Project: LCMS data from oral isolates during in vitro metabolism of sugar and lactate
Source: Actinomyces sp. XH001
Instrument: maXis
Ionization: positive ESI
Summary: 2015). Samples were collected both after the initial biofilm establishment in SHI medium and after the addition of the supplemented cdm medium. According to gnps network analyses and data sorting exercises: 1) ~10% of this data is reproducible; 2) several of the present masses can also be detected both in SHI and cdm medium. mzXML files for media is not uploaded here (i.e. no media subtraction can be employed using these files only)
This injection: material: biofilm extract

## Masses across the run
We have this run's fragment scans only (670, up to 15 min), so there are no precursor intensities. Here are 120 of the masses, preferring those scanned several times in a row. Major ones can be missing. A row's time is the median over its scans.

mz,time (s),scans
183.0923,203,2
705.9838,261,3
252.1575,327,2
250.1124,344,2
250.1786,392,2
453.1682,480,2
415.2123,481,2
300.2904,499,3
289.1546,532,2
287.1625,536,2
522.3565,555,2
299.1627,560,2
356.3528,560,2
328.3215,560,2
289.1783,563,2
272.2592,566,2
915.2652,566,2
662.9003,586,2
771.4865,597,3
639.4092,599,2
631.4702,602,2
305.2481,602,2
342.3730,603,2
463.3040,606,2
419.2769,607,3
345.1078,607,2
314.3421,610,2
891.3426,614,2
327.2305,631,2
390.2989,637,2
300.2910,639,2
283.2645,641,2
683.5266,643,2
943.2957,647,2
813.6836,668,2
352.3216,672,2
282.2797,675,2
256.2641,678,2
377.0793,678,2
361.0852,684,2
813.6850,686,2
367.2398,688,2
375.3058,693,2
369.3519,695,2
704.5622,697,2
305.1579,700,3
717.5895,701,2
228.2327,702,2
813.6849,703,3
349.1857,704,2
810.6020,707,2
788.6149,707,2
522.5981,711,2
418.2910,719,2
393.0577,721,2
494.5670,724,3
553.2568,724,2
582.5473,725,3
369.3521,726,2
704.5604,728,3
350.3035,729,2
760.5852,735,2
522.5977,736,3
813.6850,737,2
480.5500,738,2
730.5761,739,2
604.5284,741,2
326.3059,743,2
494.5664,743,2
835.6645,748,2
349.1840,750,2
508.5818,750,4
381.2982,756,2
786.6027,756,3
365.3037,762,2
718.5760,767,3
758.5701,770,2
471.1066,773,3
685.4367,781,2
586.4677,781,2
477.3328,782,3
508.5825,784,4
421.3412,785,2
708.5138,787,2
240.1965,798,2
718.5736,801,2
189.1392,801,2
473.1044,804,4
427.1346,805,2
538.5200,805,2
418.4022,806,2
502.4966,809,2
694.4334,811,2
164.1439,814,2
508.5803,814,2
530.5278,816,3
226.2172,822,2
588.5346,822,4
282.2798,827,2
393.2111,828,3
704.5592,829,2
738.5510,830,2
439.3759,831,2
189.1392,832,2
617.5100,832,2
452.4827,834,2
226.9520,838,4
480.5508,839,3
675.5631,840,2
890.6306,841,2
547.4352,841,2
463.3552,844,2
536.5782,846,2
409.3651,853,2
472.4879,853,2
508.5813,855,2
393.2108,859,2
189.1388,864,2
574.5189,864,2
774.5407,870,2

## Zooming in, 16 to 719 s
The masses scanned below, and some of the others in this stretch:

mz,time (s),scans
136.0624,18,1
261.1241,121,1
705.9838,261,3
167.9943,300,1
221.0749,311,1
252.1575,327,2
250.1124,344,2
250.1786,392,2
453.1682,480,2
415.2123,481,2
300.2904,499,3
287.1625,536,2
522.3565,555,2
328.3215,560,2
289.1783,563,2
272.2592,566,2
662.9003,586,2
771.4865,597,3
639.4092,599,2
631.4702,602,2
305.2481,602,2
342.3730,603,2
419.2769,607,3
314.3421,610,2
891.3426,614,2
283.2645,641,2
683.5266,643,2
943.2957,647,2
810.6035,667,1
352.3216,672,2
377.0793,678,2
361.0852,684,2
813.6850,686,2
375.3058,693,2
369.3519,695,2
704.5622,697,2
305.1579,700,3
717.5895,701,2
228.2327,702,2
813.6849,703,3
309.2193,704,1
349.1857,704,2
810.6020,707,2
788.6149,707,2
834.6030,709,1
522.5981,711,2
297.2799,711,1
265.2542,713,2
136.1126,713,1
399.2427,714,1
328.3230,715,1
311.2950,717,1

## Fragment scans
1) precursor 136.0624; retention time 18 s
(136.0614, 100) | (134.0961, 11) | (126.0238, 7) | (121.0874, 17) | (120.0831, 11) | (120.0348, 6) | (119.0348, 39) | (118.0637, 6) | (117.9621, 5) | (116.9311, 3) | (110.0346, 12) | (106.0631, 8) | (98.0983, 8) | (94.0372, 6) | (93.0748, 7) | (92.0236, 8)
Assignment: Ion formula C5H6N5+; adduct and structure open.

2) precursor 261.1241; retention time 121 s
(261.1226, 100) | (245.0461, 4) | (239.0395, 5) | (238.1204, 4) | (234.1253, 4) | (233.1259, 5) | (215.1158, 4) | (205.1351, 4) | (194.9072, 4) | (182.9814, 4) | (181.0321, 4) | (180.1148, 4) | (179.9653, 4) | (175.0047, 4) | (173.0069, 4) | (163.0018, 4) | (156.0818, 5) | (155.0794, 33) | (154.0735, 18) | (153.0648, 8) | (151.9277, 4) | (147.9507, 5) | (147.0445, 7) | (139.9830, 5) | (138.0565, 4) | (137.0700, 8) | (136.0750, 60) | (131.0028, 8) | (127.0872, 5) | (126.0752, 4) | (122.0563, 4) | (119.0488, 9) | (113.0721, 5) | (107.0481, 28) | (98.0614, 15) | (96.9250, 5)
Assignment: Ion formula C14H17N2O3+; adduct and structure open. (p = 0.99). Class: Carboxylic acids and derivatives.
Peak formulas, by exact mass: 98.0614 C5H8NO+; 107.0481 C7H7O+; 113.0721 C5H9N2O+; 119.0488 C8H7O+; 127.0872 C6H11N2O+; 136.0750 C8H10NO+; 137.0700 C7H9N2O+; 138.0565 C7H8NO2+; 147.0445 C9H7O2+; 153.0648 C7H9N2O2+; 155.0794 C7H11N2O2+; 205.1351 C12H17N2O+ (C2O2 lost); 215.1158 C13H15N2O+ (CH2O2 lost); 233.1259 C13H17N2O2+ (CO lost); 261.1226 C14H17N2O3+ precursor

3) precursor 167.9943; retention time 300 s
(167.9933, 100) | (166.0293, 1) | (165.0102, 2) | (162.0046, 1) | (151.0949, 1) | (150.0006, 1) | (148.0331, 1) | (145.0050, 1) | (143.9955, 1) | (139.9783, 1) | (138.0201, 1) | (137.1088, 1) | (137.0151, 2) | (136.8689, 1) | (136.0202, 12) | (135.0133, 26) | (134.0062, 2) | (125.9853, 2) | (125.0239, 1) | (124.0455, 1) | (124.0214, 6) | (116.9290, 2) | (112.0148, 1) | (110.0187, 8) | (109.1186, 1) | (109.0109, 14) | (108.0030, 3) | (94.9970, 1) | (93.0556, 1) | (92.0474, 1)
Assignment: [M+H]+ of C7H5NS2. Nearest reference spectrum 2-Mercaptobenzothiazole, S=c1[nH]c2ccccc2s1; the fit is partial, so an isomer is as likely. Class: Benzothiazoles.
Peak formulas, by exact mass: 92.0474 C6H6N+ (CS2 lost); 109.0109 C6H5S+ (CHNS lost); 124.0214 C6H6NS+ (CS lost); 136.0202 C7H6NS+ (S lost); 167.9933 C7H6NS2+ precursor

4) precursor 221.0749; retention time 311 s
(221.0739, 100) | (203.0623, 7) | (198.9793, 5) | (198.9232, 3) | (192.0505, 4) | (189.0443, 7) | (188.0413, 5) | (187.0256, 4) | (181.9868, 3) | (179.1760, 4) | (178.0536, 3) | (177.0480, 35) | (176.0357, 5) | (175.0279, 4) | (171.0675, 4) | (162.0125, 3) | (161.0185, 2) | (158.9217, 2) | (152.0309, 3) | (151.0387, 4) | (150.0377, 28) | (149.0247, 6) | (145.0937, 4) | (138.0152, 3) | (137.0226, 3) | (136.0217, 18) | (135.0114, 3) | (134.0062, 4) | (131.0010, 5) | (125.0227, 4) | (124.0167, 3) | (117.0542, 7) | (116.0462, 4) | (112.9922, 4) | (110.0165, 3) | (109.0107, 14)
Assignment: Formula C11H12N2OS, ion [M+H]+. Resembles 2-(4-Morpholinyl)benzothiazole (c1ccc2sc(N3CCOCC3)nc2c1) but not peak for peak; possibly an isomer. Belongs to Benzothiazoles.
Peak formulas, by exact mass: 109.0107 C6H5S+; 134.0062 C7H4NS+ (C4H9NO lost); 136.0217 C7H6NS+ (C4H7NO lost); 150.0377 C8H8NS+ (C3H5NO lost); 177.0480 C9H9N2S+ (C2H4O lost); 203.0623 C11H11N2S+ (H2O lost); 221.0739 C11H13N2OS+ precursor

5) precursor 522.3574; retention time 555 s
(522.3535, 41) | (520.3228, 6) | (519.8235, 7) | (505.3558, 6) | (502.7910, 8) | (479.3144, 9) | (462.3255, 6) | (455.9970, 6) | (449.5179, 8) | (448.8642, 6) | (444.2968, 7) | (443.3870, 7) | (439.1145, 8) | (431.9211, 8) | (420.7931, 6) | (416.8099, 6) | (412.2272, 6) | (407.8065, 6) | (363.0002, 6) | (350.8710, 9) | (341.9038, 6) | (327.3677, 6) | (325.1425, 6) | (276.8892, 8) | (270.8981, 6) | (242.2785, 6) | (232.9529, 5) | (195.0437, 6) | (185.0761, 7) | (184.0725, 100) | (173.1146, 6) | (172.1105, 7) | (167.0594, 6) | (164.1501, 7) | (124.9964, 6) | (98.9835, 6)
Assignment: Ion formula C26H53NO7P+; adduct and structure open. (p = 0.95). Class: Glycerophospholipids.
Peak formulas, by exact mass: 98.9835 H4O4P+; 172.1105 C12H14N+; 184.0725 C5H15NO4P+; 325.1425 C13H26O7P+; 479.3144 C24H48O7P+ (C2H5N lost); 522.3535 C26H53NO7P+ precursor

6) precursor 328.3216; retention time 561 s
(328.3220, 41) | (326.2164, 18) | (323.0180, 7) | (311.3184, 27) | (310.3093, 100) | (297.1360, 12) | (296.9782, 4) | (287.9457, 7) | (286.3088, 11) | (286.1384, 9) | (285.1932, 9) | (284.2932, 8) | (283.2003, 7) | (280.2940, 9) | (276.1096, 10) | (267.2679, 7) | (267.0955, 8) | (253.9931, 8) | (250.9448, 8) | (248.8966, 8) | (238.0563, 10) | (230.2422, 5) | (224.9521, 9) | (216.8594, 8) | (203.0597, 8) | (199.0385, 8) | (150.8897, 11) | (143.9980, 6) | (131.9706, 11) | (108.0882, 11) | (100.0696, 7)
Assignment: Ion formula C20H42NO2+; adduct and structure open. (p = 0.94).
Peak formulas, by exact mass: 267.2679 C18H35O+ (C2H7NO lost); 284.2932 C18H38NO+ (C2H4O lost); 286.3088 C18H40NO+ (C2H2O lost); 310.3093 C20H40NO+ (H2O lost); 328.3220 C20H42NO2+ precursor
Chance of each structure for C20H41NO2 [M+H]+: N,N-Dimethylsphingosine, CCCCCCCCCCCCCC=CC(O)C(CO)N(C)C (13%); 6-(tetradecylamino)hexanoic acid, CCCCCCCCCCCCCCNCCCCCC(=O)O (6%); not listed (81%)

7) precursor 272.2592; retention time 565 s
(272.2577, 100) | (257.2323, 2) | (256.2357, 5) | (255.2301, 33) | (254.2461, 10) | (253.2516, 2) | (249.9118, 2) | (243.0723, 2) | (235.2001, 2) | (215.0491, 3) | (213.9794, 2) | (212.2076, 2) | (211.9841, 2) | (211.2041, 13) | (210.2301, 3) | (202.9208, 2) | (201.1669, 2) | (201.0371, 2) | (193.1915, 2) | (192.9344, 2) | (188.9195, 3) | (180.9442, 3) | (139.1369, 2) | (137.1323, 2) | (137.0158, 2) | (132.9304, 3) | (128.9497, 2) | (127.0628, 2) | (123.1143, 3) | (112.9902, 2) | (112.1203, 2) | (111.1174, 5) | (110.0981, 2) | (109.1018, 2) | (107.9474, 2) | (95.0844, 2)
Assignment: Likely formula C16H33NO2 ([M+H]+, ion C16H34NO2+). (p = 0.93).
Peak formulas, by exact mass: 95.0844 C7H11+; 109.1018 C8H13+; 110.0981 C7H12N+; 111.1174 C8H15+; 137.1323 C10H17+; 211.2041 C14H27O+ (C2H7NO lost); 254.2461 C16H32NO+ (H2O lost); 255.2301 C16H31O2+ (NH3 lost); 272.2577 C16H34NO2+ precursor
Chance of each structure for C16H33NO2 [M+H]+: Myristoyl Ethanolamide, CCCCCCCCCCCCCC(=O)NCCO (43%); N-(3-hydroxypropyl)tridecanamide, CCCCCCCCCCCCC(=O)NCCCO (3%); not listed (54%)

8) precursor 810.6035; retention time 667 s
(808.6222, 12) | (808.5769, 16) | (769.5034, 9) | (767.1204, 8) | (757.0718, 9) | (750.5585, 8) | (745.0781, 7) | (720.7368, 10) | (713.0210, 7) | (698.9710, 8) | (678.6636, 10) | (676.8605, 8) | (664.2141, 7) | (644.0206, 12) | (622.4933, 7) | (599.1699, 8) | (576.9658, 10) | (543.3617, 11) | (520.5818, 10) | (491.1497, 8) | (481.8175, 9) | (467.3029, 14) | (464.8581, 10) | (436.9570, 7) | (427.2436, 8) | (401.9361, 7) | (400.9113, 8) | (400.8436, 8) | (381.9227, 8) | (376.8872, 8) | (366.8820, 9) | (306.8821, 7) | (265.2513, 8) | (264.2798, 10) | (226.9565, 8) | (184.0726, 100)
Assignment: Lipid: PC 38:4 (C46H84NO8P, [M+H]+).
Peak formulas, by exact mass: 184.0726 C5H15NO4P+; 265.2513 C18H33O+; 520.5818 C36H74N+; 622.4933 C37H69NO4P+

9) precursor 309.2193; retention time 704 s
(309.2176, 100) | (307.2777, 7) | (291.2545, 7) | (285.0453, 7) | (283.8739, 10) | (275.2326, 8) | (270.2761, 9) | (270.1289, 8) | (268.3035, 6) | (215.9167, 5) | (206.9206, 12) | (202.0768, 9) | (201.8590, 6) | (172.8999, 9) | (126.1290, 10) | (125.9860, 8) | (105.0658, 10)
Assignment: Best ion formula, uncertain: C20H30NaO+. Another ion of the same compound would help confirm this.

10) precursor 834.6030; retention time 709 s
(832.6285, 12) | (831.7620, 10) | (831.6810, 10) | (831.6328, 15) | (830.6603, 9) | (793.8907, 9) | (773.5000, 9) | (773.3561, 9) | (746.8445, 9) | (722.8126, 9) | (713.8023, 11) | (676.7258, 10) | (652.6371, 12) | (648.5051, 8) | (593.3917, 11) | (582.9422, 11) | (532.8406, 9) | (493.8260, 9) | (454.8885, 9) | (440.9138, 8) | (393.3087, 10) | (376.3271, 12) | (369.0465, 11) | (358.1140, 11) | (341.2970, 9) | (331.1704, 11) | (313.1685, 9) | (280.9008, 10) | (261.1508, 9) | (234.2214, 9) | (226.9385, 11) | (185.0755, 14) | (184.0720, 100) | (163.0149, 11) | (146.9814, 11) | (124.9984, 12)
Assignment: Likely the lipid PC 40:6 (C48H84NO8P, [M+H]+). (p = 0.74).
Peak formulas, by exact mass: 124.9984 C2H6O4P+; 163.0149 C5H8O4P+; 184.0720 C5H15NO4P+; 234.2214 C16H28N+; 393.3087 C21H46O4P+; 593.3917 C34H58O6P+; 648.5051 C39H71NO4P+; 652.6371 C45H82NO+

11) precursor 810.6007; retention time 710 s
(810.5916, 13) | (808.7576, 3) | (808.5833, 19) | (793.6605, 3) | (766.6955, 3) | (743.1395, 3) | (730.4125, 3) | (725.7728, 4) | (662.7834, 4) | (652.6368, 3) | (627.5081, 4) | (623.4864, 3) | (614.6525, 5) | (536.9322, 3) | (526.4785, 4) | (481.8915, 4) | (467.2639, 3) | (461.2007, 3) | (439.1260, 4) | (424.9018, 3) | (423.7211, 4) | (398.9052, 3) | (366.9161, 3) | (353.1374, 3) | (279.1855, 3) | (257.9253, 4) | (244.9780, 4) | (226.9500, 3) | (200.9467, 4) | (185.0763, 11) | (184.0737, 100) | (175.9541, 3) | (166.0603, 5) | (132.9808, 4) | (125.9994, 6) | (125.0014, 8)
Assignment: Fragments are those of a phosphatidylcholine. Mass fits PC 38:4, C46H84NO8P, as [M+H]+. Sum composition; the individual chains are not resolved.
Peak formulas, by exact mass: 614.6525 C43H84N+; 810.5916 C46H85NO8P+ precursor

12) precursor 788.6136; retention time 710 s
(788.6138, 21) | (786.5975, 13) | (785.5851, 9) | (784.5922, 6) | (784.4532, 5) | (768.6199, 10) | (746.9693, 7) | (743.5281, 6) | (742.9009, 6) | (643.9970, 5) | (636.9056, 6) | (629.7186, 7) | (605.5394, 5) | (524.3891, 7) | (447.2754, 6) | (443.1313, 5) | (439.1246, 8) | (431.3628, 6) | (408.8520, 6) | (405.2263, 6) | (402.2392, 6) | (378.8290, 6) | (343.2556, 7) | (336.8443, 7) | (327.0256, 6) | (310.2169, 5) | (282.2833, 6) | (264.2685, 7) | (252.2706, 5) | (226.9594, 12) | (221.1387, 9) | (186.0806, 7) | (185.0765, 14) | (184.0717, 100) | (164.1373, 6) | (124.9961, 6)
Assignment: Likely formula C44H86NO8P ([M+H]+, ion C44H87NO8P+). (p = 0.74). Class: Glycerophospholipids.
Peak formulas, by exact mass: 184.0717 C5H15NO4P+; 252.2706 C17H34N+; 264.2685 C18H34N+; 788.6138 C44H87NO8P+ precursor

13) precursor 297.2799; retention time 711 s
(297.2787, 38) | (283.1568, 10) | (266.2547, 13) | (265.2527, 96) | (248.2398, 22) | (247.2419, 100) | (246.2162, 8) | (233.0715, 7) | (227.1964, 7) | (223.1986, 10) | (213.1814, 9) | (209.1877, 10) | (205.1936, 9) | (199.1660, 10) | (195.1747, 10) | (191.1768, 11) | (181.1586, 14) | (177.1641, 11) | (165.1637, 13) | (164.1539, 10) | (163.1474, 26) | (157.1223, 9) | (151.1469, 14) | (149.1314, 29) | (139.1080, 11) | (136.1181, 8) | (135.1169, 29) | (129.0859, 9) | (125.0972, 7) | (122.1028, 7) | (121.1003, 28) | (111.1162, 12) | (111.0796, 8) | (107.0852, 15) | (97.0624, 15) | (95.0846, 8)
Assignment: Best ion formula, uncertain: C19H37O2+. (p = 0.80).
Peak formulas, by exact mass: 95.0846 C7H11+; 107.0852 C8H11+; 111.0796 C7H11O+; 111.1162 C8H15+; 121.1003 C9H13+; 125.0972 C8H13O+; 135.1169 C10H15+; 149.1314 C11H17+; 151.1469 C11H19+; 157.1223 C9H17O2+; 163.1474 C12H19+; 165.1637 C12H21+; 181.1586 C12H21O+; 195.1747 C13H23O+; 209.1877 C14H25O+ (C5H12O lost); 247.2419 C18H31+; 265.2527 C18H33O+ (CH4O lost); 297.2787 C19H37O2+ precursor

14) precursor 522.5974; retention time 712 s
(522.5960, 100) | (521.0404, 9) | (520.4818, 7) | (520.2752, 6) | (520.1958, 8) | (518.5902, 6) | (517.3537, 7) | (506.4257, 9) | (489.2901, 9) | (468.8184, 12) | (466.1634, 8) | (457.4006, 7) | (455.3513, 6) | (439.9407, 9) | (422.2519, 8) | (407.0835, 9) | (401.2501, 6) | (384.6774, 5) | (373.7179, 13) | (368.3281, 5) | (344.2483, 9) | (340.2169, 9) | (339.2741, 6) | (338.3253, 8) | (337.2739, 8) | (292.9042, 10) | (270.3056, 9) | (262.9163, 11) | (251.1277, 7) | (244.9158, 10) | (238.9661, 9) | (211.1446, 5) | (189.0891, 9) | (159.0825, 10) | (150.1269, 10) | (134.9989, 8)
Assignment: Best ion formula, uncertain: C36H76N+. A better scan would help confirm this.

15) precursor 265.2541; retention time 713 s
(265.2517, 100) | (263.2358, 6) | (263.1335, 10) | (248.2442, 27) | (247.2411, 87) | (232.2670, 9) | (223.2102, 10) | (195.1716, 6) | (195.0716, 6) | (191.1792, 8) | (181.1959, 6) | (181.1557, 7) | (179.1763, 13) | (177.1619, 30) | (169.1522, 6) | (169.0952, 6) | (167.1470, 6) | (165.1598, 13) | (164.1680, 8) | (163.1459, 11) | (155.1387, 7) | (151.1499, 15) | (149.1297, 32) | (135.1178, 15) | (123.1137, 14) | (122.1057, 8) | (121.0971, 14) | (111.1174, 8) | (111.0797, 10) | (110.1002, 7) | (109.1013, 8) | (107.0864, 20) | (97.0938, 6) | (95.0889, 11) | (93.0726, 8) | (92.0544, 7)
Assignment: Ion formula C18H33O+; adduct and structure open. (p = 0.99).
Peak formulas, by exact mass: 107.0864 C8H11+; 109.1013 C8H13+; 111.0797 C7H11O+; 111.1174 C8H15+; 135.1178 C10H15+; 163.1459 C12H19+; 177.1619 C13H21+ (C5H12O lost); 181.1959 C13H25+ (C5H8O lost); 191.1792 C14H23+ (C4H10O lost); 195.1716 C13H23O+ (C5H10 lost); 247.2411 C18H31+ (H2O lost); 265.2517 C18H33O+ precursor

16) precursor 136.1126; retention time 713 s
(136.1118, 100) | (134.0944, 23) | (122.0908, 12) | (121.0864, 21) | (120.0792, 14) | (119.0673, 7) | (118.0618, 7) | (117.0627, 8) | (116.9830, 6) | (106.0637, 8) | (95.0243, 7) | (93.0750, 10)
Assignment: Ion formula C9H14N+; adduct and structure open.

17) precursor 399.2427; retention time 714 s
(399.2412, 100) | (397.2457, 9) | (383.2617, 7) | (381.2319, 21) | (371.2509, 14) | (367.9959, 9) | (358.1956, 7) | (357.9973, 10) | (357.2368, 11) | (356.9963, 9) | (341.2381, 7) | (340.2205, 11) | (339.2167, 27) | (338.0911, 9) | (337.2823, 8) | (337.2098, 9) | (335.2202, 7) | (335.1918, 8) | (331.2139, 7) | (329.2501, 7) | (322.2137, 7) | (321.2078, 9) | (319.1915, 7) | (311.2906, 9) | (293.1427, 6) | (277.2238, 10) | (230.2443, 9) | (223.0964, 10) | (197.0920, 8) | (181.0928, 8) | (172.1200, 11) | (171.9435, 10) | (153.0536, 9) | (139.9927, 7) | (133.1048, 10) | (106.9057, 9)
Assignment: Neutral losses: H2O to 381.2319, C2H4O2 to 339.2167. Ranked ion formulas (unconfirmed): C19H35N4O3S+, score 0.13.

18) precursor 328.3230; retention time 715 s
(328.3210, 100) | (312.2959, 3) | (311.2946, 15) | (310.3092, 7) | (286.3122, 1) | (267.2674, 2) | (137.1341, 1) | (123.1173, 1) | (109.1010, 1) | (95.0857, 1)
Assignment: Ion formula C20H42NO2+; adduct and structure open. (p = 1.00). Class: Organonitrogen compounds.
Peak formulas, by exact mass: 95.0857 C7H11+; 109.1010 C8H13+; 267.2674 C18H35O+ (C2H7NO lost); 286.3122 C18H40NO+ (C2H2O lost); 310.3092 C20H40NO+ (H2O lost); 311.2946 C20H39O2+ (NH3 lost); 328.3210 C20H42NO2+ precursor

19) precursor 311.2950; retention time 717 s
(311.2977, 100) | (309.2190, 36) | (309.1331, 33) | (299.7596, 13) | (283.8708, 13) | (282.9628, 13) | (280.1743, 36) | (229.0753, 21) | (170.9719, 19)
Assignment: Best ion formula, uncertain: C20H39O2+. A better scan would help confirm this.

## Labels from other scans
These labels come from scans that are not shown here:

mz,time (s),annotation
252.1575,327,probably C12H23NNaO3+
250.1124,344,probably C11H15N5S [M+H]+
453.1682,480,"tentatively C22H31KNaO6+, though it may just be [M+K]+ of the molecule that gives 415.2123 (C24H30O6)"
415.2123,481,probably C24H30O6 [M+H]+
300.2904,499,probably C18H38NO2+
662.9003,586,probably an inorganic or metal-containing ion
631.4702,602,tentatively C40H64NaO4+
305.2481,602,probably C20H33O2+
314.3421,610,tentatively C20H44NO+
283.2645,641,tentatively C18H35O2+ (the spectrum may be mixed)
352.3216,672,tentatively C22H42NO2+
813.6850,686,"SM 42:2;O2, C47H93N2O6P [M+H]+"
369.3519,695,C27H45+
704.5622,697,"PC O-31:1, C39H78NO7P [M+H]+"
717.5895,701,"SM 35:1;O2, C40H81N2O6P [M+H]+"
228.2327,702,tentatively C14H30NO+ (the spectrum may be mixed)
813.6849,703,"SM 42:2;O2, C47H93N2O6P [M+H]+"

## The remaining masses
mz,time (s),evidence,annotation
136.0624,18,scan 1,probably C5H6N5+
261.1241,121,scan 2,C14H17N2O3+
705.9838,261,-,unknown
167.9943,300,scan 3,"tentatively 2-Mercaptobenzothiazole or an isomer, C7H5NS2 [M+H]+, usually a lab contaminant"
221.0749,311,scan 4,"tentatively 2-(4-Morpholinyl)benzothiazole or an isomer, C11H12N2OS [M+H]+, usually a lab contaminant"
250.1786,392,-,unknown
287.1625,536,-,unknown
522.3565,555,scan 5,C26H53NO7P+
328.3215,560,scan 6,C20H42NO2+
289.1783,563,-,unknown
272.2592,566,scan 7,probably C16H33NO2 [M+H]+
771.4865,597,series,"likely a PEG-type polymer or detergent, one of a series with steps of C2H4O"
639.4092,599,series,"likely a PEG-type polymer or detergent, one of a series with steps of C2H4O"
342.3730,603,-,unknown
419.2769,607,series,"likely a PEG-type polymer or detergent, one of a series with steps of C2H4O"
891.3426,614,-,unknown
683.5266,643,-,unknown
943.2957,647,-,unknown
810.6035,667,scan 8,"PC 38:4, C46H84NO8P [M+H]+"
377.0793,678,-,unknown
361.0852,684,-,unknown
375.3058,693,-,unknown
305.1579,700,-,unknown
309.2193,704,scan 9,tentatively C20H30NaO+
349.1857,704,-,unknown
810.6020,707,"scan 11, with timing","PC 38:4, C46H84NO8P [M+H]+, though it may just be [M+Na]+ of the molecule that gives 788.6149 (C44H86NO8P)"
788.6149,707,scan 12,probably C44H86NO8P [M+H]+
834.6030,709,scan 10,"likely PC 40:6, C48H84NO8P [M+H]+"
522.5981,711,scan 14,tentatively C36H76N+
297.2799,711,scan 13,tentatively C19H37O2+
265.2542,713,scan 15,C18H33O+
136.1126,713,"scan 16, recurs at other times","probably C9H14N+ (perhaps background, or a peak's tail)"
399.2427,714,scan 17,unknown
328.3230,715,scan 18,C20H42NO2+
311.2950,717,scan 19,tentatively C20H39O2+